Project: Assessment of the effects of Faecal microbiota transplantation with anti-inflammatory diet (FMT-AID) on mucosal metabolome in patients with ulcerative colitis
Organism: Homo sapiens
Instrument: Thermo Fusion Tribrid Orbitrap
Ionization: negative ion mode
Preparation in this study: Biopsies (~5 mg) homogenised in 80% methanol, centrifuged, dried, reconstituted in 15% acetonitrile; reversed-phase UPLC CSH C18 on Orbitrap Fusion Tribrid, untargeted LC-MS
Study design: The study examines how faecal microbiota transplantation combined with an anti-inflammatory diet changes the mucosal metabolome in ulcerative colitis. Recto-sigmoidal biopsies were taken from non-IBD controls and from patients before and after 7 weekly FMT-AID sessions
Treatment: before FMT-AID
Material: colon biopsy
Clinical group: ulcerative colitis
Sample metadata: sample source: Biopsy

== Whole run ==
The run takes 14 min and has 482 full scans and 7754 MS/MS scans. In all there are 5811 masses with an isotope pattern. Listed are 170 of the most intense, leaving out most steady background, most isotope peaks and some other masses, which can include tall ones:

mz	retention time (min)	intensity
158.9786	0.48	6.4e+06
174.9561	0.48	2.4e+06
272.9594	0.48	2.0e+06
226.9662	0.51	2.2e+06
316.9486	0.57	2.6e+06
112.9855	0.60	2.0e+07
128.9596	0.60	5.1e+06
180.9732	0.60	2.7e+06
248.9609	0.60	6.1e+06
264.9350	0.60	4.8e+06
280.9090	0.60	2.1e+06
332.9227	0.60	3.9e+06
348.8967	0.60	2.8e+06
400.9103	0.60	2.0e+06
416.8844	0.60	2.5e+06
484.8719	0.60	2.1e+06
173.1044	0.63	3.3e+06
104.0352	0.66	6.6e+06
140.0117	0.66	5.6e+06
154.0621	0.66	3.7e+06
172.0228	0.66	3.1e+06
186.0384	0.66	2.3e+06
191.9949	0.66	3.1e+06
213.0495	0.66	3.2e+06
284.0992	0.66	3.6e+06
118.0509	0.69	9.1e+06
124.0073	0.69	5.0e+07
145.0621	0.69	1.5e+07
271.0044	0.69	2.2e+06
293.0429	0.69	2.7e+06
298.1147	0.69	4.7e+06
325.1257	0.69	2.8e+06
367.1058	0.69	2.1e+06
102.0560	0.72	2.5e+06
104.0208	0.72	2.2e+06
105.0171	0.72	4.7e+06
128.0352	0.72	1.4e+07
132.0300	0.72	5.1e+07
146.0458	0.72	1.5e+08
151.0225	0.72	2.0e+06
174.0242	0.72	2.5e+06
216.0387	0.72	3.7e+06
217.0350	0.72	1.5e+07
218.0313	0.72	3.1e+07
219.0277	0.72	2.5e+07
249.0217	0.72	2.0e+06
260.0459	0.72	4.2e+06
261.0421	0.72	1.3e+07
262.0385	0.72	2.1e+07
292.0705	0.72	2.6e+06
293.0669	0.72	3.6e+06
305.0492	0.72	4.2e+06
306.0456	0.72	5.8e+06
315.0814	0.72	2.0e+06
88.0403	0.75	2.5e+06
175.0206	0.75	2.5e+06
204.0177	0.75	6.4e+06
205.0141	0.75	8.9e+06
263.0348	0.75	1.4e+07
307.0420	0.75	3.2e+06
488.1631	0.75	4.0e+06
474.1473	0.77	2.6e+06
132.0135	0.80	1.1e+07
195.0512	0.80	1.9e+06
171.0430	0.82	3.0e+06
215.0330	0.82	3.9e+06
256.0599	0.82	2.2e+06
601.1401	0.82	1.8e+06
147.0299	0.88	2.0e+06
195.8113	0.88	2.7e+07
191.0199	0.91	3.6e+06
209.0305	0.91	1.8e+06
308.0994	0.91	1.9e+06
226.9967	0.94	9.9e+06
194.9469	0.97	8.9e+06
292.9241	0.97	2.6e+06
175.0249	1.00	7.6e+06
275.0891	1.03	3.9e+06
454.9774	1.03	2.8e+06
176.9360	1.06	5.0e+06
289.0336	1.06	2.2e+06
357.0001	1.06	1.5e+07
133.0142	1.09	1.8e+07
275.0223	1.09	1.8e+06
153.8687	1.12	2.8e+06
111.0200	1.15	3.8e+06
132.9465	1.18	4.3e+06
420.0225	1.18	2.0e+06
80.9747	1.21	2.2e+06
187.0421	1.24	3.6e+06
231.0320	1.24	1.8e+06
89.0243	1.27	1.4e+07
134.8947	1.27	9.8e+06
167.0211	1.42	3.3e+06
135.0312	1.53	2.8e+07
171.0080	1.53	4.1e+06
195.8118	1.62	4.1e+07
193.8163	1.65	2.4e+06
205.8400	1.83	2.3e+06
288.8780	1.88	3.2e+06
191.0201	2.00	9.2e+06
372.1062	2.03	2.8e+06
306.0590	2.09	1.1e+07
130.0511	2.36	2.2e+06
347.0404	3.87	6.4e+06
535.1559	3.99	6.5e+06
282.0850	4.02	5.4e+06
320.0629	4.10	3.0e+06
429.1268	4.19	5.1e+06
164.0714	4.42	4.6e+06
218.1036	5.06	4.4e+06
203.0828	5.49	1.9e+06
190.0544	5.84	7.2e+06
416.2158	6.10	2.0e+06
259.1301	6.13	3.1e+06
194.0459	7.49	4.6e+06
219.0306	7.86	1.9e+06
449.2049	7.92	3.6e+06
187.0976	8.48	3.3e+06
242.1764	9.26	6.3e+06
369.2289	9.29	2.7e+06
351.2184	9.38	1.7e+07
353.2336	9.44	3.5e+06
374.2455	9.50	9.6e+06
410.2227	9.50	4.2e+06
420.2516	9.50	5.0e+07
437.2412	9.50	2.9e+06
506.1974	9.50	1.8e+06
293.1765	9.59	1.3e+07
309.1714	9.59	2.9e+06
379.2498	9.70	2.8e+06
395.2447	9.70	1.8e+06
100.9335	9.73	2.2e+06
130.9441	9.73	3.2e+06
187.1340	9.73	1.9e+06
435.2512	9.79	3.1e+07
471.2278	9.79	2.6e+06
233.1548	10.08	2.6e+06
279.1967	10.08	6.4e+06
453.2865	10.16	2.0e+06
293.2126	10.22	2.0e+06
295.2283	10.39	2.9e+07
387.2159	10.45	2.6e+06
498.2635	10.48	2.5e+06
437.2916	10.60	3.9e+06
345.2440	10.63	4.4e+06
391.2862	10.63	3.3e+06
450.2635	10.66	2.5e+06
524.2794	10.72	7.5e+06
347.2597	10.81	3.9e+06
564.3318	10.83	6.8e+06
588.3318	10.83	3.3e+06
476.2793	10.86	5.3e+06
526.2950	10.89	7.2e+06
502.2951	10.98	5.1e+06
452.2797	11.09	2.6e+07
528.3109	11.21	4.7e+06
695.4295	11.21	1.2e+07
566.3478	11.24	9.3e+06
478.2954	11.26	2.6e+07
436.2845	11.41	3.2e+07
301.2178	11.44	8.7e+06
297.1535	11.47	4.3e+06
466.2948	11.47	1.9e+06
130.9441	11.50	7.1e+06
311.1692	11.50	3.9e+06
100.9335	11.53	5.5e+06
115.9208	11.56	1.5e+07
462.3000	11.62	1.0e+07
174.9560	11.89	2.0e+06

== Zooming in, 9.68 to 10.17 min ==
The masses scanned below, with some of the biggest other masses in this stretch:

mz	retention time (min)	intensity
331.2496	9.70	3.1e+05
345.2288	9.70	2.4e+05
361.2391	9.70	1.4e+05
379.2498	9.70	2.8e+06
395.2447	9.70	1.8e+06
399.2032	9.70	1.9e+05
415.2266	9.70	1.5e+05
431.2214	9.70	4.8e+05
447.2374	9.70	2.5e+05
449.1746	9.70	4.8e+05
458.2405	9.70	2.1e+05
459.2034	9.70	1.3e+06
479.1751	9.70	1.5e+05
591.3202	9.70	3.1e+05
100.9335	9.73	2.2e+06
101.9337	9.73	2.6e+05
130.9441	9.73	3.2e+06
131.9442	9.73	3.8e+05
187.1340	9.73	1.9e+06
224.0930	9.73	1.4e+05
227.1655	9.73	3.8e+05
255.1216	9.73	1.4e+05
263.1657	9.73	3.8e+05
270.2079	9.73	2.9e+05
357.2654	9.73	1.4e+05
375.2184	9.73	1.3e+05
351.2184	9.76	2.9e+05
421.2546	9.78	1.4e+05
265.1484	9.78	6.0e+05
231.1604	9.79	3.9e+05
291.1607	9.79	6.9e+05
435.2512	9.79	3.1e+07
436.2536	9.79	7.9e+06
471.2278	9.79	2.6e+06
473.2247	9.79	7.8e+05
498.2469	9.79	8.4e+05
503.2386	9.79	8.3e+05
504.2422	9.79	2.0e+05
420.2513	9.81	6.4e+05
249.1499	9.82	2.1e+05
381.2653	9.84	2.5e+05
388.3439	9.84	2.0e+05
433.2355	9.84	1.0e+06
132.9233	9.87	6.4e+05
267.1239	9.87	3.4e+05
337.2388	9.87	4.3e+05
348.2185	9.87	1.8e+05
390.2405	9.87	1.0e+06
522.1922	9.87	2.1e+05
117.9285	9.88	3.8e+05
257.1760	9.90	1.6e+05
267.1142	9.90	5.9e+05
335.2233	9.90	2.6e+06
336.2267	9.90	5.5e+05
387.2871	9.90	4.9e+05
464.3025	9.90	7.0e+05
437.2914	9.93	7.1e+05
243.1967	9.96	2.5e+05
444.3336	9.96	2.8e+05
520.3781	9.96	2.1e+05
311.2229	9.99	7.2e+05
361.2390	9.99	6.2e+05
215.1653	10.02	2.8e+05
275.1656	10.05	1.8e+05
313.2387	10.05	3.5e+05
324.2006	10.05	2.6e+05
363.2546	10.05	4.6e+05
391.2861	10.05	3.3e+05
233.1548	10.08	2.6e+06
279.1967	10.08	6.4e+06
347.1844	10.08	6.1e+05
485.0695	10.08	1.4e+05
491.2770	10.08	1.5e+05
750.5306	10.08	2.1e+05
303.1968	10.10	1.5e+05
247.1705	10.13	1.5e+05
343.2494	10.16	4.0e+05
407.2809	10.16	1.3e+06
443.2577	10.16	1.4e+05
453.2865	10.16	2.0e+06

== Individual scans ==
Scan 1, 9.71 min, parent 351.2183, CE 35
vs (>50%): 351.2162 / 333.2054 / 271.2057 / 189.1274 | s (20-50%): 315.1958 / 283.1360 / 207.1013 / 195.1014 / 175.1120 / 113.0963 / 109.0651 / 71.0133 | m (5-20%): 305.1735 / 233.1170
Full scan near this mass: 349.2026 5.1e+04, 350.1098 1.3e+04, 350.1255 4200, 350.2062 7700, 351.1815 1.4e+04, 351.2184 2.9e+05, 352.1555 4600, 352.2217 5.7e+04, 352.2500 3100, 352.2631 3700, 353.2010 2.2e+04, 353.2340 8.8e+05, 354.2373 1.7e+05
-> [M-H]- of C20H32O5; a weak lead is Prostaglandin E2, CCCCCC(O)C=CC1C(O)CC(=O)C1CC=CCCCC(=O)O or something close to it. Estimated probability 0.58.
Chance of each structure for C20H32O5 [M-H]-:
  27% Prostaglandin E2, CCCCCC(O)C=CC1C(O)CC(=O)C1CC=CCCCC(=O)O
  8% CCCCCC(O)C=CC1C(O)CC2OC(=CCCC(=O)O)CCC21
  8% CCCCCC(O)C=CC1C2=CC(CCCCC(=O)O)OC2CC1O
  57% other
Peaks:
  351.2162: C20H31O5- (precursor)
  333.2054: C20H29O4-
  315.1958: C20H27O3-
  305.1735: C18H25O4-
  271.2057: C19H27O-
  233.1170: C14H17O3-
  207.1013: C12H15O3-
  195.1014: C11H15O3-
  189.1274: C13H17O-
  175.1120: C12H15O-
  113.0963: C7H13O-
  109.0651: C7H9O-
  71.0133: C3H3O2-

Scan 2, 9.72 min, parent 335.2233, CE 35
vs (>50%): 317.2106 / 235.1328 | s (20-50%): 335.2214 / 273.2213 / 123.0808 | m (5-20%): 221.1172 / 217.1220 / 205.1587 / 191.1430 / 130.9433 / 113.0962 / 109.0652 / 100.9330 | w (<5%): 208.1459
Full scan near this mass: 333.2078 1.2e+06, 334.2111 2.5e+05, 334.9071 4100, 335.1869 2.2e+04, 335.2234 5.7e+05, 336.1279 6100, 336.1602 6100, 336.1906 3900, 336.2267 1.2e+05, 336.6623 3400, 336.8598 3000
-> Tentative: PGB1 (C20H32O4, [M-H]-), CCCCCC(O)C=CC1=C(CCCCCCC(=O)O)C(=O)CC1, or a close isomer.
Peaks:
  335.2214: C20H31O4- (precursor)
  317.2106: C20H29O3-
  273.2213: C19H29O-
  235.1328: C14H19O3-
  221.1172: C13H17O3-
  191.1430: C13H19O-
  113.0962: C7H13O-
  109.0652: C7H9O-

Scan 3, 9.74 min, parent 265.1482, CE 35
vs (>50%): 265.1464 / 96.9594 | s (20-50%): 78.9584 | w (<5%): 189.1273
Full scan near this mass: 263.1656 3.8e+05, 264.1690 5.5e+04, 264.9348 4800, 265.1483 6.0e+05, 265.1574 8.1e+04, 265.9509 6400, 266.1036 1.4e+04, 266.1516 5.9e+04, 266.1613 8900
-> [M-H]- of C12H26O4S; probably Dodecyl sulfate, CCCCCCCCCCCCOS(=O)(=O)O or a near isomer. Estimated probability 0.90.
Peaks:
  265.1464: C12H25O4S- (precursor)
  96.9594: HO4S-

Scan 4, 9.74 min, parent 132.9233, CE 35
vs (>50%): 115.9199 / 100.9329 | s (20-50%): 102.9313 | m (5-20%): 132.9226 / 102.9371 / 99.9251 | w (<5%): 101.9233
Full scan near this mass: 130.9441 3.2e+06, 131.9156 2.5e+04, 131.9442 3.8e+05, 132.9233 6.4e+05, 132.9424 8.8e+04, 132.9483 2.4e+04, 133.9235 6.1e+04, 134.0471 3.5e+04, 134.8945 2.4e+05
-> Likely inorganic or metal-containing ion. Estimated probability 0.80.

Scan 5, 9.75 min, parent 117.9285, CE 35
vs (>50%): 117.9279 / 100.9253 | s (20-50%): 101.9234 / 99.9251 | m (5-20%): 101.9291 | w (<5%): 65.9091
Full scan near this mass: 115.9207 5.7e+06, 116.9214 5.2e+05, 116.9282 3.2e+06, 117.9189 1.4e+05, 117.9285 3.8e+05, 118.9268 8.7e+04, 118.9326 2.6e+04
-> Likely inorganic or metal-containing ion. This scan alone may not settle the call. Estimated probability 0.78.

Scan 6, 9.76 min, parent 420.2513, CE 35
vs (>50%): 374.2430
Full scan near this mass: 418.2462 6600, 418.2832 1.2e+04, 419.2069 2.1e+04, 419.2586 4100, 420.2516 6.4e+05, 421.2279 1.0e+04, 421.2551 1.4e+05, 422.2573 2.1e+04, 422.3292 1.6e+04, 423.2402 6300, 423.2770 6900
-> The ion is C22H34N3O5-. Estimated probability 0.96. Class: Benzene and substituted derivatives. This scan alone may not settle the call.
Peaks:
  374.2430: C21H32N3O3-

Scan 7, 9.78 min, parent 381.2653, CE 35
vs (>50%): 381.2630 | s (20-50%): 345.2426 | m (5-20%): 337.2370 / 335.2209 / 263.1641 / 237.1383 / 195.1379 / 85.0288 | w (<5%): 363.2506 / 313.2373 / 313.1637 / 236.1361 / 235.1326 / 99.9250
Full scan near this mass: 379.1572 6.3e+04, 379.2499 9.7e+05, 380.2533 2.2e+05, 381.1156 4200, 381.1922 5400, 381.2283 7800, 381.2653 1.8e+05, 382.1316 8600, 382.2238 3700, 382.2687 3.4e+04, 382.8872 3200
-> The ion is C22H37O5-. Estimated probability 1.00. Class: Fatty Acyls.
Peaks:
  381.2630: C22H37O5- (precursor)
  363.2506: C22H35O4-
  345.2426: C22H33O3-
  337.2370: C20H33O4-
  335.2209: C20H31O4-
  313.2373: C18H33O4-
  263.1641: C16H23O3-
  235.1326: C14H19O3-
  195.1379: C12H19O2-
  85.0288: C4H5O2-

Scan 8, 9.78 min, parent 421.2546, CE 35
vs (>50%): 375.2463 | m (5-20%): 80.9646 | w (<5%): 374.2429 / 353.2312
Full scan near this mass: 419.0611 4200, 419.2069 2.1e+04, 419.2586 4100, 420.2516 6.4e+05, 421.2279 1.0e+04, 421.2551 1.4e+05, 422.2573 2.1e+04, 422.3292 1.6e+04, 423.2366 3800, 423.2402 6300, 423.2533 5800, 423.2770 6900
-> The ion is C22H34N3O5-. The selected precursor is its M+1 isotope peak.

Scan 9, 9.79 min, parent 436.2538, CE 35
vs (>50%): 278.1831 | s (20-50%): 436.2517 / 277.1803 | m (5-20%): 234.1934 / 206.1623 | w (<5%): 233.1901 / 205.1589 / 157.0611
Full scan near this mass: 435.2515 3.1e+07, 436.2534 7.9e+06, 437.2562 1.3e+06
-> Ion C23H35N2O6-, likely [M-H]- of C23H36N2O6; structure open. Estimated probability 0.88. Class: Carboxylic acids and derivatives. The selected precursor is its M+1 isotope peak.

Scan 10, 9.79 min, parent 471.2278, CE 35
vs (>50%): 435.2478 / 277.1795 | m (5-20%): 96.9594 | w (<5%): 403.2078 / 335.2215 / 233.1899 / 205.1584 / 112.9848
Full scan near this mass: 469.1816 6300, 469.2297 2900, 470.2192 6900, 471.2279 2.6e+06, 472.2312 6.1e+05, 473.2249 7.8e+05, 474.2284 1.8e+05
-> Ion C23H36ClN2O6-, likely [M+Cl]- of C23H36N2O6; structure open. Estimated probability 0.93. Class: Carboxylic acids and derivatives.
Chance of each structure for C23H36N2O6 [M+Cl]-:
  21% CC(C)(C)c1cc(CCC(=O)OCCNC(=O)C(=O)NCCO)cc(C(C)(C)C)c1O (in silico)
  79% other
Peaks:
  435.2478: C23H35N2O6-
  277.1795: C17H25O3-
  205.1584: C14H21O-

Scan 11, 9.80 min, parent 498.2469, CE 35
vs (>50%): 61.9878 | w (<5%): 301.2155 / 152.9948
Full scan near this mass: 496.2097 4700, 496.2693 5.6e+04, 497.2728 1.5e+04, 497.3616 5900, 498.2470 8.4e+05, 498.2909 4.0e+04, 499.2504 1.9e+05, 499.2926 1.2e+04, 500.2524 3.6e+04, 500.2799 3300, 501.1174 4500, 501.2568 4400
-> Comes out with scan 10, and the two masses fit one molecule, C23H36N2O6, as [M+Cl]- there and [M+NO3]- here. Going by this scan only: Tentative composition C26H35F3NO5-. Another ion of the same compound would help confirm this. Estimated probability 0.65.

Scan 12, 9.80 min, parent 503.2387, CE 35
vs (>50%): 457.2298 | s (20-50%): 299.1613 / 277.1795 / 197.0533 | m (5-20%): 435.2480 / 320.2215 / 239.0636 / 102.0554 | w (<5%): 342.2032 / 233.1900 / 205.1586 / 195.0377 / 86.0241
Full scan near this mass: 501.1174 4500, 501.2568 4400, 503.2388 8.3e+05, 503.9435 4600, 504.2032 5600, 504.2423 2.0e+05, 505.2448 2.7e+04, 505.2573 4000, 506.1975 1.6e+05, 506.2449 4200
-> Elutes with scan 10, and the two masses fit one molecule, C23H36N2O6, as [M+Cl]- there and [M-H+HCOONa]- here. That would make the ion C24H36N2NaO8-.
Peaks:
  457.2298: C23H34N2NaO6-
  435.2480: C23H35N2O6-
  320.2215: C19H30NO3-
  299.1613: C17H24NaO3-
  277.1795: C17H25O3-
  239.0636: C8H12N2NaO5-
  197.0533: C6H10N2NaO4-
  195.0377: C6H8N2NaO4-
  102.0554: C4H8NO2-

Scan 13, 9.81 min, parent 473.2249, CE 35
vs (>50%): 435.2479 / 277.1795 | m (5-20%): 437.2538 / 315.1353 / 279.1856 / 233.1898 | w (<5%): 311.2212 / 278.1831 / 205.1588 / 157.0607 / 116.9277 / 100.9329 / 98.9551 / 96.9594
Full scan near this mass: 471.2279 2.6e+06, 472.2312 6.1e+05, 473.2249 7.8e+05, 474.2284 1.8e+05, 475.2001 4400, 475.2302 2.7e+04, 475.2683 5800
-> Ion C23H36ClN2O6-, likely [M+Cl]- of C23H36N2O6; structure open. The selected precursor is its M+2 isotope peak. Estimated probability 0.78.

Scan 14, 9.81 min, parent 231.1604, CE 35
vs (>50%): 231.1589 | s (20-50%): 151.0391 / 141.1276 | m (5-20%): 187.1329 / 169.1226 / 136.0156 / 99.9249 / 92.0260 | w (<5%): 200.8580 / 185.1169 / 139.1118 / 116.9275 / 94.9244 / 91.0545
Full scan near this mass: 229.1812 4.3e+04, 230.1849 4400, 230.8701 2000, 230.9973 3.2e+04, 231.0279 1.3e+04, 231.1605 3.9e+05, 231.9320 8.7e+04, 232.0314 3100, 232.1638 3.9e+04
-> Tentative composition C12H23O4-. Estimated probability 0.53.
Peaks:
  231.1589: C12H23O4- (precursor)
  187.1329: C10H19O3-
  185.1169: C10H17O3-
  169.1226: C10H17O2-
  141.1276: C9H17O-
  139.1118: C9H15O-
  92.0260: C6H4O-•
  91.0545: C7H7-

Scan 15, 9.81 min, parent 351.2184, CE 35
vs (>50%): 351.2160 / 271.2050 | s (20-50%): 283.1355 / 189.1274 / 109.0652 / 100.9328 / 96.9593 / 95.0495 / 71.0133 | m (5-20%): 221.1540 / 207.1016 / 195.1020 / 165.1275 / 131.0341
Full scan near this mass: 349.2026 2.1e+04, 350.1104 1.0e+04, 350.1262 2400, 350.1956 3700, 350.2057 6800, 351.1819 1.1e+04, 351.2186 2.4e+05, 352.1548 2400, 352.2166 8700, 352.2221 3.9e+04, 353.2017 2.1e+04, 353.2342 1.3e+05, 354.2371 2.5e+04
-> Tentative composition C20H31O5-. Estimated probability 0.84.
Peaks:
  351.2160: C20H31O5- (precursor)
  271.2050: C19H27O-
  221.1540: C14H21O2-
  207.1016: C12H15O3-
  195.1020: C11H15O3-
  189.1274: C13H17O-
  165.1275: C11H17O-
  131.0341: C5H7O4-
  109.0652: C7H9O-
  95.0495: C6H7O-
  71.0133: C3H3O2-

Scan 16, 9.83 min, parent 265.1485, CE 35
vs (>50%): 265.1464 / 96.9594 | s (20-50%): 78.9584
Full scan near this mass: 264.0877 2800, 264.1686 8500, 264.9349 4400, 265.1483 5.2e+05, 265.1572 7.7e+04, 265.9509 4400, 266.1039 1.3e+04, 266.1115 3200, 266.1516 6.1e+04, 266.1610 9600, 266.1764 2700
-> [M-H]- of C12H26O4S; probably Dodecyl sulfate, CCCCCCCCCCCCOS(=O)(=O)O or a near isomer. Estimated probability 0.90. Class: Organic sulfuric acids and derivatives.
Peaks:
  265.1464: C12H25O4S- (precursor)
  96.9594: HO4S-

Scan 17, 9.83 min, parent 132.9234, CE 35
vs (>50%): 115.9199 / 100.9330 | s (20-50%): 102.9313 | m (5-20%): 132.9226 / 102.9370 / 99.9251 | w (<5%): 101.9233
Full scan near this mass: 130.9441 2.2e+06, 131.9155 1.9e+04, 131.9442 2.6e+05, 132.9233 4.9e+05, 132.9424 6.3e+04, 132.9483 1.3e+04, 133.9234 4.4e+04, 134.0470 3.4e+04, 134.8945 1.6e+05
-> Likely inorganic or metal-containing ion. Estimated probability 0.80.

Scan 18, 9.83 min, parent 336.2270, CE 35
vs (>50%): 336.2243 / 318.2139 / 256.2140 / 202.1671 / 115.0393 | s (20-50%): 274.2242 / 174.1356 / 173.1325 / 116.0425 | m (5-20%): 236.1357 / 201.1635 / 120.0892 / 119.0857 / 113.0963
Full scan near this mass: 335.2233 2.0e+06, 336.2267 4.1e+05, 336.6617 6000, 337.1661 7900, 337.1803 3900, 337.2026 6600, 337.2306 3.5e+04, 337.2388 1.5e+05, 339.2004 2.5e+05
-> The ion is C20H31O4-. The selected precursor is its M+1 isotope peak.

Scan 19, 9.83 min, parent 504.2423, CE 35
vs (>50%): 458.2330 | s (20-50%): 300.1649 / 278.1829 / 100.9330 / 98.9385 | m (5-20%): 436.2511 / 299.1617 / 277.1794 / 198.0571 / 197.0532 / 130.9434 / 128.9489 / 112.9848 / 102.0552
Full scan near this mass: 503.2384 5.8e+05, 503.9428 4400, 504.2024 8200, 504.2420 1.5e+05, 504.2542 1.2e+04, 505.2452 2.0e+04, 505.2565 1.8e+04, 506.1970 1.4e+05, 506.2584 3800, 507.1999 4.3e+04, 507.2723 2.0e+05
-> Mass differences fit CH2O2 to 458.2330.

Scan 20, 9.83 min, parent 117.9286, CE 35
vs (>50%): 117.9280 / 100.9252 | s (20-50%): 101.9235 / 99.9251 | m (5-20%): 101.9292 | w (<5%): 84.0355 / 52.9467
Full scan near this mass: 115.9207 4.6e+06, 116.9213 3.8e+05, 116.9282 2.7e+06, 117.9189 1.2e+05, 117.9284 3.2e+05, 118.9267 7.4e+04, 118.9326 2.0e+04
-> Likely inorganic or metal-containing ion. This scan alone may not settle the call. Estimated probability 0.78.

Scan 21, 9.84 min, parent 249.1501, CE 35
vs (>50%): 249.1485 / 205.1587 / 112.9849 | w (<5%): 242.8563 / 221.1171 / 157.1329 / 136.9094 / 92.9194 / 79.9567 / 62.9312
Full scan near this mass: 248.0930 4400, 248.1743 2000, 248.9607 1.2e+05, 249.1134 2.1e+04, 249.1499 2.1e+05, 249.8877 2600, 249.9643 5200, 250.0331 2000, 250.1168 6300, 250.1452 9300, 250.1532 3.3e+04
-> Ion C15H21O3-, likely [M-H]- of C15H22O3; structure open. Estimated probability 0.96.
Chance of each structure for C15H22O3 [M-H]-:
  15% 3,5-Di-Tert-Butyl-4-Hydroxybenzoic Acid, CC(C)(C)c1cc(C(=O)O)cc(C(C)(C)C)c1O
  6% 3,5-ditert-butyl-2-hydroxybenzoic acid, CC(C)(C)c1cc(C(=O)O)c(O)c(C(C)(C)C)c1
  79% other
Peaks:
  249.1485: C15H21O3- (precursor)
  221.1171: C13H17O3-
  205.1587: C14H21O-

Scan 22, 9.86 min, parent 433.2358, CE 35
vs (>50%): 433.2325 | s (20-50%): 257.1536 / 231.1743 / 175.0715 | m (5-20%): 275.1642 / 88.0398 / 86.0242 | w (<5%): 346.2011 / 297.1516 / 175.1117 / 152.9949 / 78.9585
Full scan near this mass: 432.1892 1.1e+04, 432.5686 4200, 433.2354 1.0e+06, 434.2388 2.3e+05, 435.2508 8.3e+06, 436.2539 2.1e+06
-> Tentative composition C23H33N2O6-. Estimated probability 0.84.
Peaks:
  433.2325: C23H33N2O6- (precursor)
  346.2011: C20H28NO4-
  275.1642: C17H23O3-
  257.1536: C17H21O2-
  231.1743: C16H23O-
  175.0715: C6H11N2O4-
  88.0398: C3H6NO2-
  86.0242: C3H4NO2-

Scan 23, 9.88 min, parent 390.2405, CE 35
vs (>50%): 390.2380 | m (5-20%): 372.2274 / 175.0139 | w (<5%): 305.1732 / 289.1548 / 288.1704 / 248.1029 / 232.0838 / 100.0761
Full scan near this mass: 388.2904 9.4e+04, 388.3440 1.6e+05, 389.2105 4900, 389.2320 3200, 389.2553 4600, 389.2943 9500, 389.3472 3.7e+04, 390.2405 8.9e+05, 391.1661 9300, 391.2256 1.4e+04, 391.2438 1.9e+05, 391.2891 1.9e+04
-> The ion is C21H32N3O4-. Estimated probability 0.91.
Peaks:
  390.2380: C21H32N3O4- (precursor)
  372.2274: C21H30N3O3-
  305.1732: C18H25O4-
  289.1548: C16H21N2O3-
  288.1704: C16H22N3O2-
  248.1029: C12H14N3O3-
  232.0838: C12H12N2O3-•
  100.0761: C5H10NO-

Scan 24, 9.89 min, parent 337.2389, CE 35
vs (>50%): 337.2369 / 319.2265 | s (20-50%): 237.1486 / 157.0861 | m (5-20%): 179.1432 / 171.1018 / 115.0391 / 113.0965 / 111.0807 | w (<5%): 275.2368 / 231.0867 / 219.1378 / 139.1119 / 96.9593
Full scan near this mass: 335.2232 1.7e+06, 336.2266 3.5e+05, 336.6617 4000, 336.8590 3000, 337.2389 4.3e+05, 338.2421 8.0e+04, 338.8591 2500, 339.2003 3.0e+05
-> The ion is C20H33O4-. Estimated probability 1.00.
Peaks:
  337.2369: C20H33O4- (precursor)
  319.2265: C20H31O3-
  275.2368: C19H31O-
  237.1486: C14H21O3-
  219.1378: C14H19O2-
  179.1432: C12H19O-
  171.1018: C9H15O3-
  157.0861: C8H13O3-
  139.1119: C9H15O-
  115.0391: C5H7O3-
  113.0965: C7H13O-
  111.0807: C7H11O-

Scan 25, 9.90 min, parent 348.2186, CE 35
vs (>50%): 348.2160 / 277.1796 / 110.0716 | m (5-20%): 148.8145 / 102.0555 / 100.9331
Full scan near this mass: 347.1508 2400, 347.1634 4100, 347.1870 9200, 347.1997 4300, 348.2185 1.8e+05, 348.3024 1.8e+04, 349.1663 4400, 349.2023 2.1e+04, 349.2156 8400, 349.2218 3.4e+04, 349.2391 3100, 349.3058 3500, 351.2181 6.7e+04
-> Tentative composition C20H30NO4-. Estimated probability 0.75.
Peaks:
  348.2160: C20H30NO4- (precursor)
  277.1796: C17H25O3-
  102.0555: C4H8NO2-

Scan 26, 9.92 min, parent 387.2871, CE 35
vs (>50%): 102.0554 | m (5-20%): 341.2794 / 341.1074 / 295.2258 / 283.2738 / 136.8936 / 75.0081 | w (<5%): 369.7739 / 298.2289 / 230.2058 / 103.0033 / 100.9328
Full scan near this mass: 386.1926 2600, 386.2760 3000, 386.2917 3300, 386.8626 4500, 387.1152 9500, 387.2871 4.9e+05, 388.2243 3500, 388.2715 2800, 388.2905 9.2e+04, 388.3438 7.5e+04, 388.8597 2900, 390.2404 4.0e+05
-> The ion is C20H39N2O5-. Estimated probability 0.90.
Peaks:
  341.2794: C19H37N2O3-
  295.2258: C18H31O3-
  283.2738: C17H35N2O-
  102.0554: C4H8NO2-
  75.0081: C2H3O3-

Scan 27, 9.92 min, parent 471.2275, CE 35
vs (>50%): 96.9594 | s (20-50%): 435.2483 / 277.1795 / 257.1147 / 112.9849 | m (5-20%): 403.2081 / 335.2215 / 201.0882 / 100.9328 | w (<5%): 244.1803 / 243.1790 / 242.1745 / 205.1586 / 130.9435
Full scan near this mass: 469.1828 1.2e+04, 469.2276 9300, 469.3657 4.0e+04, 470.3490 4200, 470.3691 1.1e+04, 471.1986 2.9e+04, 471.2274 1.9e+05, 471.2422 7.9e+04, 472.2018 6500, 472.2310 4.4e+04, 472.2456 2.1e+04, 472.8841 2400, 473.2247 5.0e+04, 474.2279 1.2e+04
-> Tentative composition C23H36ClN2O6-.

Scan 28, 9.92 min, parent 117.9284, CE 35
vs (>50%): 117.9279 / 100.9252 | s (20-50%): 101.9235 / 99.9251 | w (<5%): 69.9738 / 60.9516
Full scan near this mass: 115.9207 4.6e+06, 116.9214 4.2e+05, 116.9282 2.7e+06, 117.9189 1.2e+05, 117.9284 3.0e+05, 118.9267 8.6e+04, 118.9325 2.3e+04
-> Likely inorganic or metal-containing ion. This scan alone may not settle the call. Estimated probability 0.76.

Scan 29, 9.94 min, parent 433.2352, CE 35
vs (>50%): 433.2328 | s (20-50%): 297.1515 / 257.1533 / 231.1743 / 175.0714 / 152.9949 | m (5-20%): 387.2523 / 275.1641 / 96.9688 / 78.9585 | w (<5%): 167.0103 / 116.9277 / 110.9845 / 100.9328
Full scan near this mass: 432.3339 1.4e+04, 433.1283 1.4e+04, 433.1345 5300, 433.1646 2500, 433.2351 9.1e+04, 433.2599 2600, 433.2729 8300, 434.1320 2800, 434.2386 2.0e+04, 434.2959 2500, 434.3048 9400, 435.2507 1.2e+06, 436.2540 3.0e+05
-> Ion C23H33N2O6-, likely [M-H]- of C23H34N2O6; structure open. Estimated probability 0.79.
Chance of each structure for C23H34N2O6 [M-H]-:
  19% CC(C)(C)c1cc(C=CC(=O)OCCNC(=O)C(=O)NCCO)cc(C(C)(C)C)c1O (in silico)
  81% other
Peaks:
  433.2328: C23H33N2O6- (precursor)
  297.1515: C22H19N-•
  275.1641: C17H23O3-
  257.1533: C17H21O2-
  231.1743: C16H23O-
  175.0714: C6H11N2O4-

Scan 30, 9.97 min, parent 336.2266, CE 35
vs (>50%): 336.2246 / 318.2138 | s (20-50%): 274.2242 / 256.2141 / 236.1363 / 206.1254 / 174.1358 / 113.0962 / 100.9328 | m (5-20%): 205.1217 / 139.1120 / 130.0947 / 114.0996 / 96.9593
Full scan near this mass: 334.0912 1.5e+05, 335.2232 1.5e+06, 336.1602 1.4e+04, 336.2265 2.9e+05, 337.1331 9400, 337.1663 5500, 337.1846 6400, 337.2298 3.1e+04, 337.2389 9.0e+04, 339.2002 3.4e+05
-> The ion is C20H31O4-. The selected precursor is its M+1 isotope peak.

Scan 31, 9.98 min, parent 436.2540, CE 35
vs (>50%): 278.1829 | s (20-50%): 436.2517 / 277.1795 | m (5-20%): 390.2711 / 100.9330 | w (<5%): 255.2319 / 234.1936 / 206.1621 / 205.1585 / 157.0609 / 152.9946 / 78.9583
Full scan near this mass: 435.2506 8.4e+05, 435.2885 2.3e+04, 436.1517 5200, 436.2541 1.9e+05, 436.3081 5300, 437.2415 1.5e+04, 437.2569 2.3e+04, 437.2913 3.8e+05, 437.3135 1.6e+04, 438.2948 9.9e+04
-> Ion C23H35N2O6-, likely [M-H]- of C23H36N2O6; structure open. Estimated probability 0.90. Class: Carboxylic acids and derivatives. The selected precursor is its M+1 isotope peak.

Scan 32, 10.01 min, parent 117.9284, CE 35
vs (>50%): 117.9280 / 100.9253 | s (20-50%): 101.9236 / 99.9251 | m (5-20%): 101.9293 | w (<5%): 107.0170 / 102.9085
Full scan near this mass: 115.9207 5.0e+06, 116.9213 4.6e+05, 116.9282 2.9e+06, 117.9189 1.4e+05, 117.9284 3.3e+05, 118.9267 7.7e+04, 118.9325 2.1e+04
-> Likely inorganic or metal-containing ion. This scan alone may not settle the call. Estimated probability 0.77.

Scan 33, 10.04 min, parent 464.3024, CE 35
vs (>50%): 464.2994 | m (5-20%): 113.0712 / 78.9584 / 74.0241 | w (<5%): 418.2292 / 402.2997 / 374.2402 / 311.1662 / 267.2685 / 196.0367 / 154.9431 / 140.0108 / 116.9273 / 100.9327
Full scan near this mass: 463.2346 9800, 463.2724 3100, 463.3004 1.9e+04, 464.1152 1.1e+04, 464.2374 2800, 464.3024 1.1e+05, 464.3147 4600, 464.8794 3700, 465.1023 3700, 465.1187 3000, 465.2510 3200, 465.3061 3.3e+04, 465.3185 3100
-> Tentative composition C26H42NO6-. Estimated probability 0.57. Class: Steroids and steroid derivatives.
Chance of each structure for C26H43NO6 [M-H]-:
  5% CC(CCC(=O)NCC(=O)O)C1CCC2C3CC(O)C4CC(O)CCC4(C)C3CC(O)C12C
  4% CC(CCC(=O)NCC(=O)O)C1CCC2C3(O)CCC4CC(O)CCC4(C)C3CC(O)C12C
  4% CC(CCC(=O)NCC(=O)O)C1CCC2C3C(O)CC4CC(O)CCC4(C)C3CC(C)C12O
  3% glycohyocholic acid, CC(CCC(=O)NCC(=O)O)C1CCC2C3C(O)C(O)C4CC(O)CCC4(C)C3CCC12C
  84% other
Peaks:
  464.2994: C26H42NO6- (precursor)
  402.2997: C25H40NO3-
  267.2685: C18H35O-
  196.0367: C9H8O5-•
  140.0108: C6H4O4-•
  74.0241: C2H4NO2-

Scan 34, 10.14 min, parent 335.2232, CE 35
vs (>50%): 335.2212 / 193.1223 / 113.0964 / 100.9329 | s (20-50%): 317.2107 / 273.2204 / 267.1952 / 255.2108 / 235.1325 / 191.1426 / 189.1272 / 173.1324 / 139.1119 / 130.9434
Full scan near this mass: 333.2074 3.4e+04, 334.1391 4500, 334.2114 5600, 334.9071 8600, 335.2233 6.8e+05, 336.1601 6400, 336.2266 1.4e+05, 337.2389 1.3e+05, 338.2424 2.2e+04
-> Ion C20H31O4-, likely [M-H]- of C20H32O4; structure open. Estimated probability 0.95. Class: Fatty Acyls.
Peaks:
  335.2212: C20H31O4- (precursor)
  317.2107: C20H29O3-
  273.2204: C19H29O-
  267.1952: C16H27O3-
  255.2108: C19H27-
  235.1325: C14H19O3-
  193.1223: C12H17O2-
  191.1426: C13H19O-
  189.1272: C13H17O-
  173.1324: C13H17-
  139.1119: C9H15O-
  113.0964: C7H13O-

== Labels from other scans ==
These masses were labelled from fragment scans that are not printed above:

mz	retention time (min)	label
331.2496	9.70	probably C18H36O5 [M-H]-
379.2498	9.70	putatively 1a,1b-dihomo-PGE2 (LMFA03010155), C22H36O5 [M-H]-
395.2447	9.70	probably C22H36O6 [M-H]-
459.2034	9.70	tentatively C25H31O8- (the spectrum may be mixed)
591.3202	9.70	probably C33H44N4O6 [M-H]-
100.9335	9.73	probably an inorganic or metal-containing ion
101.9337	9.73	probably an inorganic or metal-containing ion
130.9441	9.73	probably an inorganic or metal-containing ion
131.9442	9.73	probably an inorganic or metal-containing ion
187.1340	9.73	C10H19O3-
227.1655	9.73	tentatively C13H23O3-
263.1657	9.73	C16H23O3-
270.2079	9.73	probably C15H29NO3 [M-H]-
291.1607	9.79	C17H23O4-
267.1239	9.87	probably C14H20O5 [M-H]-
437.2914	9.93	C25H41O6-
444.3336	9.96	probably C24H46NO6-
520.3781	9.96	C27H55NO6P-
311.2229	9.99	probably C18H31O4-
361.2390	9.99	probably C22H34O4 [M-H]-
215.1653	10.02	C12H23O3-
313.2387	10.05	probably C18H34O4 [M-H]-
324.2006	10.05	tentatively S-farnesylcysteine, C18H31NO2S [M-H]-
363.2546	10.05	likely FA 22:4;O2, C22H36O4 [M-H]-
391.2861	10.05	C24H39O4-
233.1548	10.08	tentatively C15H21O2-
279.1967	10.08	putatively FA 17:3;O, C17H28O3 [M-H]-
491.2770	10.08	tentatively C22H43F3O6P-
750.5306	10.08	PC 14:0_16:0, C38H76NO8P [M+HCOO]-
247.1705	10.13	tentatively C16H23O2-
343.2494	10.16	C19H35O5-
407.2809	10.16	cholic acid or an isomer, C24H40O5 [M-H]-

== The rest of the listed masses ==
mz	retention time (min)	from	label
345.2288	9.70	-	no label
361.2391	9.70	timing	probably [M-H-H2O]- of the molecule that gives 379.2498 (putatively 1a,1b-dihomo-PGE2 (LMFA03010155))
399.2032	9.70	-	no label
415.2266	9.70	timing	probably [M+Cl]- of the molecule that gives 379.2498 (putatively 1a,1b-dihomo-PGE2 (LMFA03010155))
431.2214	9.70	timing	probably [M+Cl]- of the molecule that gives 395.2447 (C22H36O6)
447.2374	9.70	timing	probably [M-H+HCOONa]- of the molecule that gives 379.2498 (putatively 1a,1b-dihomo-PGE2 (LMFA03010155))
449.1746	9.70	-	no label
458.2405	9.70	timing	probably [M+NO3]- of the molecule that gives 395.2447 (C22H36O6)
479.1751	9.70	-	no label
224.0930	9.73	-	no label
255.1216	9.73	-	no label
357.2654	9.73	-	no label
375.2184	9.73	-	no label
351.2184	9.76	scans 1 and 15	tentatively Prostaglandin E2 or an isomer, C20H32O5 [M-H]-
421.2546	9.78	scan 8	perhaps an isotope peak of C22H34N3O5-
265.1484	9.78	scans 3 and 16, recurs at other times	likely Dodecyl sulfate or an isomer, C12H26O4S [M-H]-, usually a lab contaminant (perhaps background, or a peak's tail)
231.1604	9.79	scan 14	tentatively C12H23O4-
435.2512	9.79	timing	probably [M-H]- of the molecule that gives 471.2278 (C23H36N2O6)
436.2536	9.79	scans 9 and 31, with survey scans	probably an isotope peak of 435.2512
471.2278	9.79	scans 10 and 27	probably C23H36N2O6 [M+Cl]-
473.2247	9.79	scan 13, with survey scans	probably an isotope peak of 471.2278
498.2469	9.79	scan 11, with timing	tentatively C26H35F3NO5-, though it may just be [M+NO3]- of the molecule that gives 471.2278 (C23H36N2O6)
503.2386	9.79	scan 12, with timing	probably [M-H+HCOONa]- of the molecule that gives 471.2278 (C23H36N2O6)
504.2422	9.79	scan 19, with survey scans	probably an isotope peak of 503.2386
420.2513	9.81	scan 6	probably C22H34N3O5-
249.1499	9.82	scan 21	probably C15H22O3 [M-H]-
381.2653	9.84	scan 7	C22H37O5-
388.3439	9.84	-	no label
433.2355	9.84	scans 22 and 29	probably C23H34N2O6 [M-H]-
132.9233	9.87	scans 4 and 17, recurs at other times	probably an inorganic or metal-containing ion (perhaps background, or a peak's tail)
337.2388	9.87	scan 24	C20H33O4-
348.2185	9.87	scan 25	tentatively C20H30NO4-
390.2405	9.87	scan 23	C21H32N3O4-
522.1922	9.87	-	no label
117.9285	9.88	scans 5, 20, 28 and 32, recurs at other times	probably an inorganic or metal-containing ion (perhaps background, or a peak's tail)
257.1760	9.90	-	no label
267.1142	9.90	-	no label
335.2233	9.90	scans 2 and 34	tentatively PGB1 or an isomer, C20H32O4 [M-H]-
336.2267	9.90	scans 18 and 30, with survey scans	probably an isotope peak of 335.2233
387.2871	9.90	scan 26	C20H39N2O5-
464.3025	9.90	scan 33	tentatively C26H42NO6-
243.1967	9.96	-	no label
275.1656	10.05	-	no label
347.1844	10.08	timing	probably [M-H+HCOONa]- of the molecule that gives 279.1967 (putatively FA 17:3;O)
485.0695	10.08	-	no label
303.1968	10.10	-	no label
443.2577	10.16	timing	probably [M+Cl]- of the molecule that gives 407.2809 (cholic acid or an isomer)
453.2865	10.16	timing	probably [M+HCOO]- of the molecule that gives 407.2809 (cholic acid or an isomer)

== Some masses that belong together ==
- At 9.70 min, 4 masses probably come from one molecule, putatively 1a,1b-dihomo-PGE2 (LMFA03010155) (C22H36O5): 379.2498 [M-H]-, 415.2266 [M+Cl]-, 447.2374 [M-H+HCOONa]- and 361.2391 [M-H-H2O]-.
- At 9.70 min, 3 masses probably come from one molecule, C22H36O6: 395.2447 [M-H]-, 431.2214 [M+Cl]- and 458.2405 [M+NO3]-.
- At 9.79 min, 3 masses probably come from one molecule, C23H36N2O6: 471.2278 [M+Cl]-, 435.2512 [M-H]- and 503.2386 [M-H+HCOONa]-.
- At 10.08 min, 2 masses probably come from one molecule, putatively FA 17:3;O (C17H28O3): 279.1967 [M-H]- and 347.1844 [M-H+HCOONa]-.
- At 10.16 min, 3 masses probably come from one molecule, cholic acid or an isomer (C24H40O5): 407.2809 [M-H]-, 453.2865 [M+HCOO]- and 443.2577 [M+Cl]-.